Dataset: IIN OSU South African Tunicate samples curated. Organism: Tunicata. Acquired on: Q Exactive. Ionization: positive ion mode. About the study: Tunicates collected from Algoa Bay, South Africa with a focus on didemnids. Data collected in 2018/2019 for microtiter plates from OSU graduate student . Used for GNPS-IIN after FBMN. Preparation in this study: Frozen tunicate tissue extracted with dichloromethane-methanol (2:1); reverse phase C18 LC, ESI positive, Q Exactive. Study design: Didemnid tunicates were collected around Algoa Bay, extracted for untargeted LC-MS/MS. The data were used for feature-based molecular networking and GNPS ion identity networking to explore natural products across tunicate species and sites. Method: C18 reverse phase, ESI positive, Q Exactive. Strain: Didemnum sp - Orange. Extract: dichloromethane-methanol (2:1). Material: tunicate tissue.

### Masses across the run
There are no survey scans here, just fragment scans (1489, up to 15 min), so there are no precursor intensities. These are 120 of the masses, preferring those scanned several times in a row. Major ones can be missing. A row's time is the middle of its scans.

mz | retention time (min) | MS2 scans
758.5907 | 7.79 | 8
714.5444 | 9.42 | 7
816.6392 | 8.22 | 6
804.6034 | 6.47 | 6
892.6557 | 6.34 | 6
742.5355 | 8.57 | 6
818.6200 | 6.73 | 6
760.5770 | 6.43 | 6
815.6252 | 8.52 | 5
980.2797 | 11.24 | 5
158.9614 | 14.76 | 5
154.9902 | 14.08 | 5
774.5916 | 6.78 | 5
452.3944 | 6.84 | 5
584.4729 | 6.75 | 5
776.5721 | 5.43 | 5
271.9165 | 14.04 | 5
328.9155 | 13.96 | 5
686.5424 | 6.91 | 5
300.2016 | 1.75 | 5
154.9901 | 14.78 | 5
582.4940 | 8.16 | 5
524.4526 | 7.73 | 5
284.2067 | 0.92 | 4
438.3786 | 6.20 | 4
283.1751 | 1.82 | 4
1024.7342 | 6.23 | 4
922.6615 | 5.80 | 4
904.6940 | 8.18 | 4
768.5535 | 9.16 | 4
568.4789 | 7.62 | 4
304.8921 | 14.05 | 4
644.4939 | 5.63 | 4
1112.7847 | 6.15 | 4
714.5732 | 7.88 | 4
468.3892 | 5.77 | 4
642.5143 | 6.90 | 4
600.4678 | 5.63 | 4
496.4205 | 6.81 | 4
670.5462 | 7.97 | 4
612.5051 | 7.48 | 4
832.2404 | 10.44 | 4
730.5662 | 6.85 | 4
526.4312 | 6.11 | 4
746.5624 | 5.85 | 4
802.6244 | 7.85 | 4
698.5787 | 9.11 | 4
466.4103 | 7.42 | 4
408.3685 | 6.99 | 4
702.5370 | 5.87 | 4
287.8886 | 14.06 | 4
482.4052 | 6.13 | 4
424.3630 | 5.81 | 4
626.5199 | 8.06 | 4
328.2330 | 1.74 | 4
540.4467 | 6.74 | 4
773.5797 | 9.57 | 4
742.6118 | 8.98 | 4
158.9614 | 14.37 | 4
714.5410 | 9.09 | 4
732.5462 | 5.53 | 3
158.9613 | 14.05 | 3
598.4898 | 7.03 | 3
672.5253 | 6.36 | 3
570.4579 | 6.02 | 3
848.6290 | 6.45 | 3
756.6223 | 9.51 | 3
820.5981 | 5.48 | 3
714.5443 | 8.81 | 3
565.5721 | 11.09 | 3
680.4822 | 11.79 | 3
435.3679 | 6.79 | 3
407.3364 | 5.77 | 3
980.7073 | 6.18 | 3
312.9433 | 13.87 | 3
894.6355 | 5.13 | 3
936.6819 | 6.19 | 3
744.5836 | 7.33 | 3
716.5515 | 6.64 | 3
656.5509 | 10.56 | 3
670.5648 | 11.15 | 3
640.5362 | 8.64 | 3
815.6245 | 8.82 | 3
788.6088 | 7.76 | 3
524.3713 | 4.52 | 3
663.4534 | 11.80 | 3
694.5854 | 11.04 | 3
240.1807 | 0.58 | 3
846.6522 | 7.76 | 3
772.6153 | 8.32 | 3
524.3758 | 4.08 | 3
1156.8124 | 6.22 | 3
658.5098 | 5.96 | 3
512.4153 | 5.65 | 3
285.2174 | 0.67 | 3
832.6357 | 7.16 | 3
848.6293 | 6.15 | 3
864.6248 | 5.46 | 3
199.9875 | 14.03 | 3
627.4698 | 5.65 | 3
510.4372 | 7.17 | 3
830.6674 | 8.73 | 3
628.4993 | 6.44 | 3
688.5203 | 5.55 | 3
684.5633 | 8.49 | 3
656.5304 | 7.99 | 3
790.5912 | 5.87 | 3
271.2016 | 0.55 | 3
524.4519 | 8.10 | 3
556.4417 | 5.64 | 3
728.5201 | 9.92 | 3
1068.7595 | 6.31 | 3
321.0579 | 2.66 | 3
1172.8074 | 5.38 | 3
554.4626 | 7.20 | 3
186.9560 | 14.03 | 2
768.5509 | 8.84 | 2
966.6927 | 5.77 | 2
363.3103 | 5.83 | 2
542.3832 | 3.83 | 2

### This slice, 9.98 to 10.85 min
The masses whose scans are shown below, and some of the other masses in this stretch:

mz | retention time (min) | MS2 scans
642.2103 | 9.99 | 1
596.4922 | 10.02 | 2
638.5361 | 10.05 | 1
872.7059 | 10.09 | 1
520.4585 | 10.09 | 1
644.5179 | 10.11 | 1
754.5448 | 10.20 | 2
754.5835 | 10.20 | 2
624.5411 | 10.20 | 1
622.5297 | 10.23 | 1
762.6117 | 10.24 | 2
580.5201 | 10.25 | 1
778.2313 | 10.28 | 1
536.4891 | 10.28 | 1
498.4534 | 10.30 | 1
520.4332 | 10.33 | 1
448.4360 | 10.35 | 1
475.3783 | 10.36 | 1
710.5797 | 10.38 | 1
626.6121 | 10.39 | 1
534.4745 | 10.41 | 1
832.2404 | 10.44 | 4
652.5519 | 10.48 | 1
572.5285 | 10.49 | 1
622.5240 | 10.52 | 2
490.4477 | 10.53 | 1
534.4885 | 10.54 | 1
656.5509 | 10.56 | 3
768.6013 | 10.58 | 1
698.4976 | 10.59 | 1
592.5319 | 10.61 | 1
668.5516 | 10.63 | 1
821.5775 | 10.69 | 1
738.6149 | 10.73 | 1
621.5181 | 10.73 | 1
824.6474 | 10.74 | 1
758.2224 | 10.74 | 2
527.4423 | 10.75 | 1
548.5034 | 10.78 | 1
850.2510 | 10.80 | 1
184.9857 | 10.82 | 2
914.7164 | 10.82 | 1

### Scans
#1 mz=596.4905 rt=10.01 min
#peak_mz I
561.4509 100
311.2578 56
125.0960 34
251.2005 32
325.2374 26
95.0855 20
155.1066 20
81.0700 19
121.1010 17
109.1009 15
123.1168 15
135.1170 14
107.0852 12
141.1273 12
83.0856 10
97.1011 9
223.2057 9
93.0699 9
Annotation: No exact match. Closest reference: DG 31:2 ([M+NH4]+ 568.4936), shifted by +27.9949 (+CO). Likely C35H62O6, observed as [M+NH4]+. Treat the relationship as a lead only.
Peak assignments: m/z 81.0700 C6H9+; m/z 83.0856 C6H11+; m/z 93.0699 C7H9+; m/z 95.0855 C7H11+; m/z 97.1011 C7H13+; m/z 107.0852 C8H11+; m/z 109.1009 C8H13+; m/z 121.1010 C9H13+; m/z 123.1168 C9H15+; m/z 125.0960 C8H13O+; m/z 135.1170 C10H15+; m/z 141.1273 C9H17O+; m/z 155.1066 C9H15O2+; m/z 223.2057 C15H27O+; m/z 251.2005 C16H27O2+; m/z 311.2578 C19H35O3+; m/z 325.2374 C19H33O4+

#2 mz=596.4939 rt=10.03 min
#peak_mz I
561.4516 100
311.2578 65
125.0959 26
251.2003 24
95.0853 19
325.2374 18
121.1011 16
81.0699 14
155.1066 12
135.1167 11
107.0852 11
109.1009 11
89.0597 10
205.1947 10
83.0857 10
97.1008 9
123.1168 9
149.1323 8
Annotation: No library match. No formula scored well. Fragments with one fitting formula: 155.1066 C9H15O2+, 149.1323 C11H17+, 135.1167 C10H15+, 125.0959 C8H13O+, 123.1168 C9H15+, 121.1011 C9H13+, 109.1009 C8H13+, 107.0852 C8H11+, 97.1008 C7H13+, 95.0853 C7H11+, 89.0597 C4H9O2+, 83.0857 C6H11+, 81.0699 C6H9+.

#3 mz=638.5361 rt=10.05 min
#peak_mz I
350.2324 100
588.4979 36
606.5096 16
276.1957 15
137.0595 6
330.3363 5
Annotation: Tentative composition C38H72NO6+. Confidence 0.83.
Peak assignments: m/z 137.0595 C8H9O2+; m/z 276.1957 C17H26NO2+; m/z 330.3363 C20H44NO2+; m/z 350.2324 C20H32NO4+; m/z 588.4979 C37H66NO4+; m/z 606.5096 C37H68NO5+

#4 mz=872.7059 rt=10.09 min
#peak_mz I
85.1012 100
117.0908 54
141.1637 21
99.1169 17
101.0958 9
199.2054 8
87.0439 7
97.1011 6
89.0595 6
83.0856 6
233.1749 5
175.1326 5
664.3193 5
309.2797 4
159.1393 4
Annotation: Tentative composition C46H98NO13+. Confidence 0.58.
Peak assignments: m/z 83.0856 C6H11+; m/z 85.1012 C6H13+; m/z 87.0439 C4H7O2+; m/z 97.1011 C7H13+; m/z 99.1169 C7H15+; m/z 101.0958 C6H13O+; m/z 117.0908 C6H13O2+; m/z 141.1637 C10H21+; m/z 175.1326 C9H19O3+; m/z 199.2054 C13H27O+; m/z 233.1749 C12H25O4+; m/z 309.2797 C20H37O2+
Ranked candidates for C46H94O13 [M+NH4]+: 0.15 CCCCCCCCCCCCCOCC(C)OCC(C)OCC(C)OCC(C)OCC(C)OCC(C)OCC(C)OCC(C)OCC(C)OCCOCCOCCO (in silico); 0.85 not listed

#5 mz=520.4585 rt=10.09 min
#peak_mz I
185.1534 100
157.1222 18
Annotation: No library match. Formula candidates: C29H62NO6+ 0.36. Fragments with one fitting formula: 157.1222 C9H17O2+.

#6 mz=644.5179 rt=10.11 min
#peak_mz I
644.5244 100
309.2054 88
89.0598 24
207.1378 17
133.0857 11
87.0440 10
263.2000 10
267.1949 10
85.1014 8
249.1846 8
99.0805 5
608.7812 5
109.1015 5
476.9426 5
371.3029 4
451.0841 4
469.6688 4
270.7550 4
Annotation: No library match. No formula scored well. Fragments with one fitting formula: 109.1015 C8H13+, 99.0805 C6H11O+, 89.0598 C4H9O2+, 87.0440 C4H7O2+, 85.1014 C6H13+. Commonly read as 89.0598 (polyethylene glycol unit), though other structures fit.

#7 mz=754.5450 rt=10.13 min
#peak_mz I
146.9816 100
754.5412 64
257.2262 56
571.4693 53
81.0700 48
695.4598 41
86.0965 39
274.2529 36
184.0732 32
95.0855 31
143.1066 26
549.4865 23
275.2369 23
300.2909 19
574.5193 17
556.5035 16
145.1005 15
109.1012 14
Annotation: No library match. No formula scored well. Fragments with one fitting formula: 145.1005 C11H13+, 143.1066 C8H15O2+, 109.1012 C8H13+, 95.0855 C7H11+, 86.0965 C5H12N+, 81.0700 C6H9+.

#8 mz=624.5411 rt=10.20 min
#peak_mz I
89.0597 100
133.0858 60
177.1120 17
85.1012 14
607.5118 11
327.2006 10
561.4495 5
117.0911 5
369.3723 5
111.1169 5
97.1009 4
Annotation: Tentative composition C34H74NO8+. Confidence 0.68. Likely class: Organooxygen compounds.
Peak assignments: m/z 85.1012 C6H13+; m/z 97.1009 C7H13+; m/z 111.1169 C8H15+; m/z 117.0911 C6H13O2+; m/z 327.2006 C14H31O8+; m/z 607.5118 C34H71O8+
Ranked candidates for C34H70O8 [M+NH4]+: 0.30 CCCCCCCCCCOCCOCCOCCOCCOCCOCCOCCOCCCCCCCCCC; 0.06 CC(C)CCCC(C)CCCC(C)CCCC(C)CCOCCOCCOCCOCCOCCOCCOCCO; 0.06 CCCCCCCCCCCCCCCCCCCCOCCOCCOCCOCCOCCOCCOCCO (in silico); 0.58 not listed

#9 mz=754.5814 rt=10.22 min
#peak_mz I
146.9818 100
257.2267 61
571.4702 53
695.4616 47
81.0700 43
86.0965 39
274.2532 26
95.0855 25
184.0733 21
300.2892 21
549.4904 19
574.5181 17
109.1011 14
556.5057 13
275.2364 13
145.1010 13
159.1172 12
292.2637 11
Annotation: Tentative composition C43H80NO9+. Confidence 0.87. Likely class: Sphingolipids.
Peak assignments: m/z 81.0700 C6H9+; m/z 86.0965 C5H12N+; m/z 95.0855 C7H11+; m/z 109.1011 C8H13+; m/z 145.1010 C11H13+; m/z 159.1172 C12H15+; m/z 257.2267 C19H29+; m/z 274.2532 C19H32N+; m/z 275.2364 C19H31O+; m/z 292.2637 C19H34NO+; m/z 300.2892 C18H38NO2+; m/z 574.5181 C37H68NO3+

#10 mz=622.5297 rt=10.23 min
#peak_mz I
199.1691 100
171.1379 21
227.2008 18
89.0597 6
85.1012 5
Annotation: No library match. Formula candidates: C40H68N3O2+ 0.26. Fragments with one fitting formula: 171.1379 C10H19O2+, 89.0597 C4H9O2+.

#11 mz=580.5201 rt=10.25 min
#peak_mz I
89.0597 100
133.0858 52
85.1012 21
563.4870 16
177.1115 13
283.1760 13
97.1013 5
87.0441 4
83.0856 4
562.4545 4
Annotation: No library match. No formula scored well. Fragments with one fitting formula: 97.1013 C7H13+, 89.0597 C4H9O2+, 85.1012 C6H13+. Commonly read as 89.0597 (polyethylene glycol unit), though other structures fit.

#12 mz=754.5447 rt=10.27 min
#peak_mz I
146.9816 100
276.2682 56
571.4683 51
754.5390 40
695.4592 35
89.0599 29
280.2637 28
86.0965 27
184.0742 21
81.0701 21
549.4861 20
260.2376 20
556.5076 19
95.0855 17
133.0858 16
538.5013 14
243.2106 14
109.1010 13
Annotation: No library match. No formula scored well. Fragments with one fitting formula: 109.1010 C8H13+, 95.0855 C7H11+, 89.0599 C4H9O2+, 86.0965 C5H12N+, 81.0701 C6H9+. Commonly read as 89.0599 (polyethylene glycol unit), though other structures fit.

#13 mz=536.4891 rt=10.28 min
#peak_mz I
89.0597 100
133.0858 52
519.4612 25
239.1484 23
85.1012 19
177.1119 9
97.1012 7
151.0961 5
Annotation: C30H66NO6+; most likely C30H62O6 as [M+NH4]+. No structure assigned. Confidence 0.77.
Peak assignments: m/z 85.1012 C6H13+; m/z 97.1012 C7H13+; m/z 151.0961 C6H15O4+; m/z 239.1484 C10H23O6+; m/z 519.4612 C30H63O6+
Ranked candidates for C30H62O6 [M+NH4]+: 0.25 CCCCCCCCCCOCCOCCOCCOCCOCCOCCCCCCCCCC; 0.10 CCCCCCCCCCCCCCCCCCCCOCCOCCOCCOCCOCCO (in silico); 0.65 not listed

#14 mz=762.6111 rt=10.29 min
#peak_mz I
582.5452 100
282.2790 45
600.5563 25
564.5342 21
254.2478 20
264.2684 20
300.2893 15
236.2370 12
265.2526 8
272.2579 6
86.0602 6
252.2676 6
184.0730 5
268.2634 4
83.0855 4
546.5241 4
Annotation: C42H84NO10+; most likely C42H83NO10 as [M+H]+. No structure assigned. Confidence 0.98. Likely class: Sphingolipids.
Peak assignments: m/z 83.0855 C6H11+; m/z 86.0602 C4H8NO+; m/z 236.2370 C16H30N+; m/z 252.2676 C17H34N+; m/z 254.2478 C16H32NO+; m/z 264.2684 C18H34N+; m/z 265.2526 C18H33O+; m/z 268.2634 C17H34NO+; m/z 272.2579 C16H34NO2+; m/z 282.2790 C18H36NO+; m/z 300.2893 C18H38NO2+; m/z 564.5342 C36H70NO3+; m/z 582.5452 C36H72NO4+; m/z 600.5563 C36H74NO5+

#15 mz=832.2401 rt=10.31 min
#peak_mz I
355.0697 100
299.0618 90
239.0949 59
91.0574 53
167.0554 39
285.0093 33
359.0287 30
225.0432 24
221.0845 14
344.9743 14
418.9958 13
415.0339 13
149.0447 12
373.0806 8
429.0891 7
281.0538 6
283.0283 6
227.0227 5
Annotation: Likely siloxane background ion. Confidence 0.95.

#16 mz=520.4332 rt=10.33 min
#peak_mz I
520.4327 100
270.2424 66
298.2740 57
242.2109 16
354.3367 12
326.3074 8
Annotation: C30H59NNaO4+; most likely C30H59NO4 as [M+Na]+. No structure assigned. Confidence 0.91. Likely class: Fatty Acyls. This ion alone may not settle the call.
Peak assignments: m/z 242.2109 C14H28NO2+; m/z 270.2424 C16H32NO2+; m/z 298.2740 C18H36NO2+; m/z 354.3367 C22H44NO2+; m/z 520.4327 precursor

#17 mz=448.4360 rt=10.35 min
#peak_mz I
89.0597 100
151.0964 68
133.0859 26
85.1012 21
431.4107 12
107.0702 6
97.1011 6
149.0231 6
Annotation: C26H58NO4+; most likely C26H54O4 as [M+NH4]+. No structure assigned. Confidence 0.89. Likely class: Organooxygen compounds.
Peak assignments: m/z 85.1012 C6H13+; m/z 97.1011 C7H13+; m/z 107.0702 C4H11O3+; m/z 151.0964 C6H15O4+; m/z 431.4107 C26H55O4+

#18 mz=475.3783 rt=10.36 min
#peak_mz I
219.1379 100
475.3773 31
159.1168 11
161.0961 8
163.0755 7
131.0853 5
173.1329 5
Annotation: Ion formula C30H51O4+; adduct and structure open. Confidence 0.96.
Peak assignments: m/z 131.0853 C10H11+; m/z 159.1168 C12H15+; m/z 161.0961 C11H13O+; m/z 163.0755 C10H11O2+; m/z 173.1329 C13H17+; m/z 219.1379 C14H19O2+; m/z 475.3773 precursor

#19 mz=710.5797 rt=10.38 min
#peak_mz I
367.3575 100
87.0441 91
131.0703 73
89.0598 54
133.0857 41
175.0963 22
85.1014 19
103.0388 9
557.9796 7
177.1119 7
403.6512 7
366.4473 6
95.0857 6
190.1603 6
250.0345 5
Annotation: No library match. Formula candidates: C38H80NO10+ 0.12. Fragments with one fitting formula: 131.0703 C6H11O3+, 103.0388 C4H7O3+, 95.0857 C7H11+, 89.0598 C4H9O2+, 87.0441 C4H7O2+, 85.1014 C6H13+. Commonly read as 89.0598 (polyethylene glycol unit), though other structures fit.

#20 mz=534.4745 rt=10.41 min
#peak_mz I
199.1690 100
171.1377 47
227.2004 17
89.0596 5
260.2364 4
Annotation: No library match. Formula candidates: C30H64NO6+ 0.32.

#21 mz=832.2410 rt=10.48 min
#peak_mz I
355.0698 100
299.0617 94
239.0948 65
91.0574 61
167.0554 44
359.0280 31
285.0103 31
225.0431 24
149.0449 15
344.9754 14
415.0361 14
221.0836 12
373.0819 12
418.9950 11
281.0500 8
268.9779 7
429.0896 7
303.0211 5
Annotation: Likely siloxane background ion. Confidence 0.95.

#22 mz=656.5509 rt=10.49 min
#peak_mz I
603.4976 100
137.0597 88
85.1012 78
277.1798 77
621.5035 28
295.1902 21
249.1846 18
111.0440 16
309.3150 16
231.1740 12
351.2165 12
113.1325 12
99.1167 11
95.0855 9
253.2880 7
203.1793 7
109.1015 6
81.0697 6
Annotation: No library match. No formula scored well. Fragments with one fitting formula: 113.1325 C8H17+, 111.0440 C6H7O2+, 109.1015 C8H13+, 99.1167 C7H15+, 95.0855 C7H11+, 85.1012 C6H13+, 81.0697 C6H9+.

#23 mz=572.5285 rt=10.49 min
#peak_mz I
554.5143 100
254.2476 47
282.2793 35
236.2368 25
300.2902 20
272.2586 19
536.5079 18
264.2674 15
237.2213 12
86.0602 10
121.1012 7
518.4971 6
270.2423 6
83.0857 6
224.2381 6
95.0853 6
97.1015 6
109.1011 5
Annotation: C34H70NO5+; most likely C34H69NO5 as [M+H]+. No structure assigned. Confidence 0.92. Likely class: Sphingolipids.
Peak assignments: m/z 83.0857 C6H11+; m/z 86.0602 C4H8NO+; m/z 95.0853 C7H11+; m/z 97.1015 C7H13+; m/z 109.1011 C8H13+; m/z 121.1012 C9H13+; m/z 224.2381 C15H30N+; m/z 236.2368 C16H30N+; m/z 237.2213 C16H29O+; m/z 254.2476 C16H32NO+; m/z 264.2674 C18H34N+; m/z 270.2423 C16H32NO2+; m/z 272.2586 C16H34NO2+; m/z 282.2793 C18H36NO+; m/z 300.2902 C18H38NO2+; m/z 554.5143 C34H68NO4+

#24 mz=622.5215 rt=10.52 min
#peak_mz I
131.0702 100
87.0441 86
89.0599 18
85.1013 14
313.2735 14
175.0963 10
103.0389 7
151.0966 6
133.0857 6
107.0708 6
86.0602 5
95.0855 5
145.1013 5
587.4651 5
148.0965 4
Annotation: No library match. Formula candidates: C41H68NO3+ 0.17. Fragments with one fitting formula: 145.1013 C11H13+, 131.0702 C6H11O3+, 107.0708 C4H11O3+, 103.0389 C4H7O3+, 95.0855 C7H11+, 89.0599 C4H9O2+, 87.0441 C4H7O2+, 86.0602 C4H8NO+, 85.1013 C6H13+. Commonly read as 89.0599 (polyethylene glycol unit), though other structures fit.

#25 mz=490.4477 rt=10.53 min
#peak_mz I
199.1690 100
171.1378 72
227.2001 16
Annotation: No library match. Formula candidates: C28H60NO5+ 0.64. Under C28H60NO5+: fragment formulas: 227.2001 C14H27O2+, 199.1690 C12H23O2+, 171.1378 C10H19O2+.

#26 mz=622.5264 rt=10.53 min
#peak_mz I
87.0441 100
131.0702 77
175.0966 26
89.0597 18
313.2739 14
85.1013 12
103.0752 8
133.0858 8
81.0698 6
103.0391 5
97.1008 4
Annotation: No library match. Formula candidates: C34H72NO8+ 0.70. If right, neutral C34H68O8, [M+NH4]+. Under C34H72NO8+: fragments: 313.2739 C19H37O3+, 175.0966 C8H15O4+, 131.0702 C6H11O3+, 103.0752 C5H11O2+, 103.0391 C4H7O3+, 97.1008 C7H13+, 87.0441 C4H7O2+, 85.1013 C6H13+, 81.0698 C6H9+.

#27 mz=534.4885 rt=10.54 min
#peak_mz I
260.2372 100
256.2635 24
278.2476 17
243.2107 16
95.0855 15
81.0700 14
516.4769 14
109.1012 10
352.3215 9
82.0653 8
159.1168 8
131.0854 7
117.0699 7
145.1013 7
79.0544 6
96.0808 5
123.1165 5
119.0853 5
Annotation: Tentatively the lipid Cer 34:3;O2 (C34H63NO3, [M+H]+). Confidence 0.63.
Peak assignments: m/z 79.0544 C6H7+; m/z 81.0700 C6H9+; m/z 82.0653 C5H8N+; m/z 95.0855 C7H11+; m/z 96.0808 C6H10N+; m/z 109.1012 C8H13+; m/z 117.0699 C9H9+; m/z 119.0853 C9H11+; m/z 123.1165 C9H15+; m/z 131.0854 C10H11+; m/z 145.1013 C11H13+; m/z 159.1168 C12H15+; m/z 243.2107 C18H27+; m/z 256.2635 C16H34NO+; m/z 260.2372 C18H30N+; m/z 278.2476 C18H32NO+; m/z 352.3215 C22H42NO2+; m/z 516.4769 C34H62NO2+

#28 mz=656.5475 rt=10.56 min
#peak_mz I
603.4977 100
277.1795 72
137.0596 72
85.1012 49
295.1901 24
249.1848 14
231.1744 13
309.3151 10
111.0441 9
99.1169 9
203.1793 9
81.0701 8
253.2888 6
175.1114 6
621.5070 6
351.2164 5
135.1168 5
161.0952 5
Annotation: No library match. Formula candidates: C38H74NO7+ 0.60. If right, neutral C38H73NO7, [M+H]+. Under C38H74NO7+: assigned ions: 621.5070 C38H69O6+, 603.4977 C38H67O5+, 351.2164 C20H31O5+, 309.3151 C21H41O+, 295.1901 C17H27O4+, 277.1795 C17H25O3+, 253.2888 C18H37+, 249.1848 C16H25O2+, 231.1744 C16H23O+, 203.1793 C15H23+, 175.1114 C12H15O+, 161.0952 C11H13O+, 137.0596 C8H9O2+, 135.1168 C10H15+, 111.0441 C6H7O2+, 99.1169 C7H15+, 85.1012 C6H13+, 81.0701 C6H9+.

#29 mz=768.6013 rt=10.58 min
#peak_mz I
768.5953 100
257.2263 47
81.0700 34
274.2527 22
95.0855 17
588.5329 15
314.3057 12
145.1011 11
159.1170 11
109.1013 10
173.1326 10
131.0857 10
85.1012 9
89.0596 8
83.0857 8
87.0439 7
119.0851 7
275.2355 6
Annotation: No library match. No formula scored well. Fragments with one fitting formula: 173.1326 C13H17+, 159.1170 C12H15+, 145.1011 C11H13+, 131.0857 C10H11+, 119.0851 C9H11+, 109.1013 C8H13+, 95.0855 C7H11+, 89.0596 C4H9O2+, 87.0439 C4H7O2+, 85.1012 C6H13+, 83.0857 C6H11+, 81.0700 C6H9+. Commonly read as 89.0596 (polyethylene glycol unit), though other structures fit.

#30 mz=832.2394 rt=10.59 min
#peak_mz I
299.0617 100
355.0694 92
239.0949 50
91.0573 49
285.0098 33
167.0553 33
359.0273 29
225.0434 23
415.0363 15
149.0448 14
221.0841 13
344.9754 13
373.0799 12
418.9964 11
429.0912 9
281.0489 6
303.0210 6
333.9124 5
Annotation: Likely siloxane background ion. Confidence 0.95.

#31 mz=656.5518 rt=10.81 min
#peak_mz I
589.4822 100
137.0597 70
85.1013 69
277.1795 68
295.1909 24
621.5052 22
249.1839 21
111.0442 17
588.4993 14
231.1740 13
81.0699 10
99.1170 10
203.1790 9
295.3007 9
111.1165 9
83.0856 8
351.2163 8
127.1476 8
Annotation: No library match. No formula scored well. Fragments with one fitting formula: 127.1476 C9H19+, 111.1165 C8H15+, 111.0442 C6H7O2+, 99.1170 C7H15+, 85.1013 C6H13+, 83.0856 C6H11+, 81.0699 C6H9+.

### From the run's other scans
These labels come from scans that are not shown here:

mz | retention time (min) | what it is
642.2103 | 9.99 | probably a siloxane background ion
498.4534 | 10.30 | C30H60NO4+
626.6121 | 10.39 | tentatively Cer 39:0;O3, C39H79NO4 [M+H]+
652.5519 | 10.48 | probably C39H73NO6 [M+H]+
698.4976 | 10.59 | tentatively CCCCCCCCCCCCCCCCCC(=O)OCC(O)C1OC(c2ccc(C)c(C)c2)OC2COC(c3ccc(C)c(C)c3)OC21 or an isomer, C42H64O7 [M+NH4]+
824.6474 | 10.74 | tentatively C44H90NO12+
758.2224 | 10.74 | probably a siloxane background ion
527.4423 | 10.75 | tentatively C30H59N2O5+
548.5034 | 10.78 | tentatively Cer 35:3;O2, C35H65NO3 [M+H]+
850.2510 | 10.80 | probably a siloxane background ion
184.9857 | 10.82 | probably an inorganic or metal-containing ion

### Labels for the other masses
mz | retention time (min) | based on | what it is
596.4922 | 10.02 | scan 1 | probably C35H62O6 [M+NH4]+
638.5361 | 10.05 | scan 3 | tentatively C38H72NO6+
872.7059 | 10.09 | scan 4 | tentatively C46H98NO13+
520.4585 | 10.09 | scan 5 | unknown
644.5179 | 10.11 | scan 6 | unknown
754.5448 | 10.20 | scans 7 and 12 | unknown
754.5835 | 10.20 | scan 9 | tentatively C43H80NO9+
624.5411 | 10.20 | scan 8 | tentatively C34H74NO8+
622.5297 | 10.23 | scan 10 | unknown
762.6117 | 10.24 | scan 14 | probably C42H83NO10 [M+H]+
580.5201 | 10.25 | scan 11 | unknown
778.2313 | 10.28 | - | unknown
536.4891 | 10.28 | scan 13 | probably C30H62O6 [M+NH4]+
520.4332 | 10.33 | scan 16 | probably C30H59NO4 [M+Na]+
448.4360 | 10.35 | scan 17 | probably C26H54O4 [M+NH4]+
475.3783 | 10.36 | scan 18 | C30H51O4+
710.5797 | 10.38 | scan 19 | unknown
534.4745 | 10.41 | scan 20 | unknown
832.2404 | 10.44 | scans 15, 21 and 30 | probably a siloxane background ion
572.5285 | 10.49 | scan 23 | probably C34H69NO5 [M+H]+
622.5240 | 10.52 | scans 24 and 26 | unknown
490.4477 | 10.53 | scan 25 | unknown
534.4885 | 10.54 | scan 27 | tentatively Cer 34:3;O2, C34H63NO3 [M+H]+
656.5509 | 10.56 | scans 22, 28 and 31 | unknown
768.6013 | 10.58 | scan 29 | unknown
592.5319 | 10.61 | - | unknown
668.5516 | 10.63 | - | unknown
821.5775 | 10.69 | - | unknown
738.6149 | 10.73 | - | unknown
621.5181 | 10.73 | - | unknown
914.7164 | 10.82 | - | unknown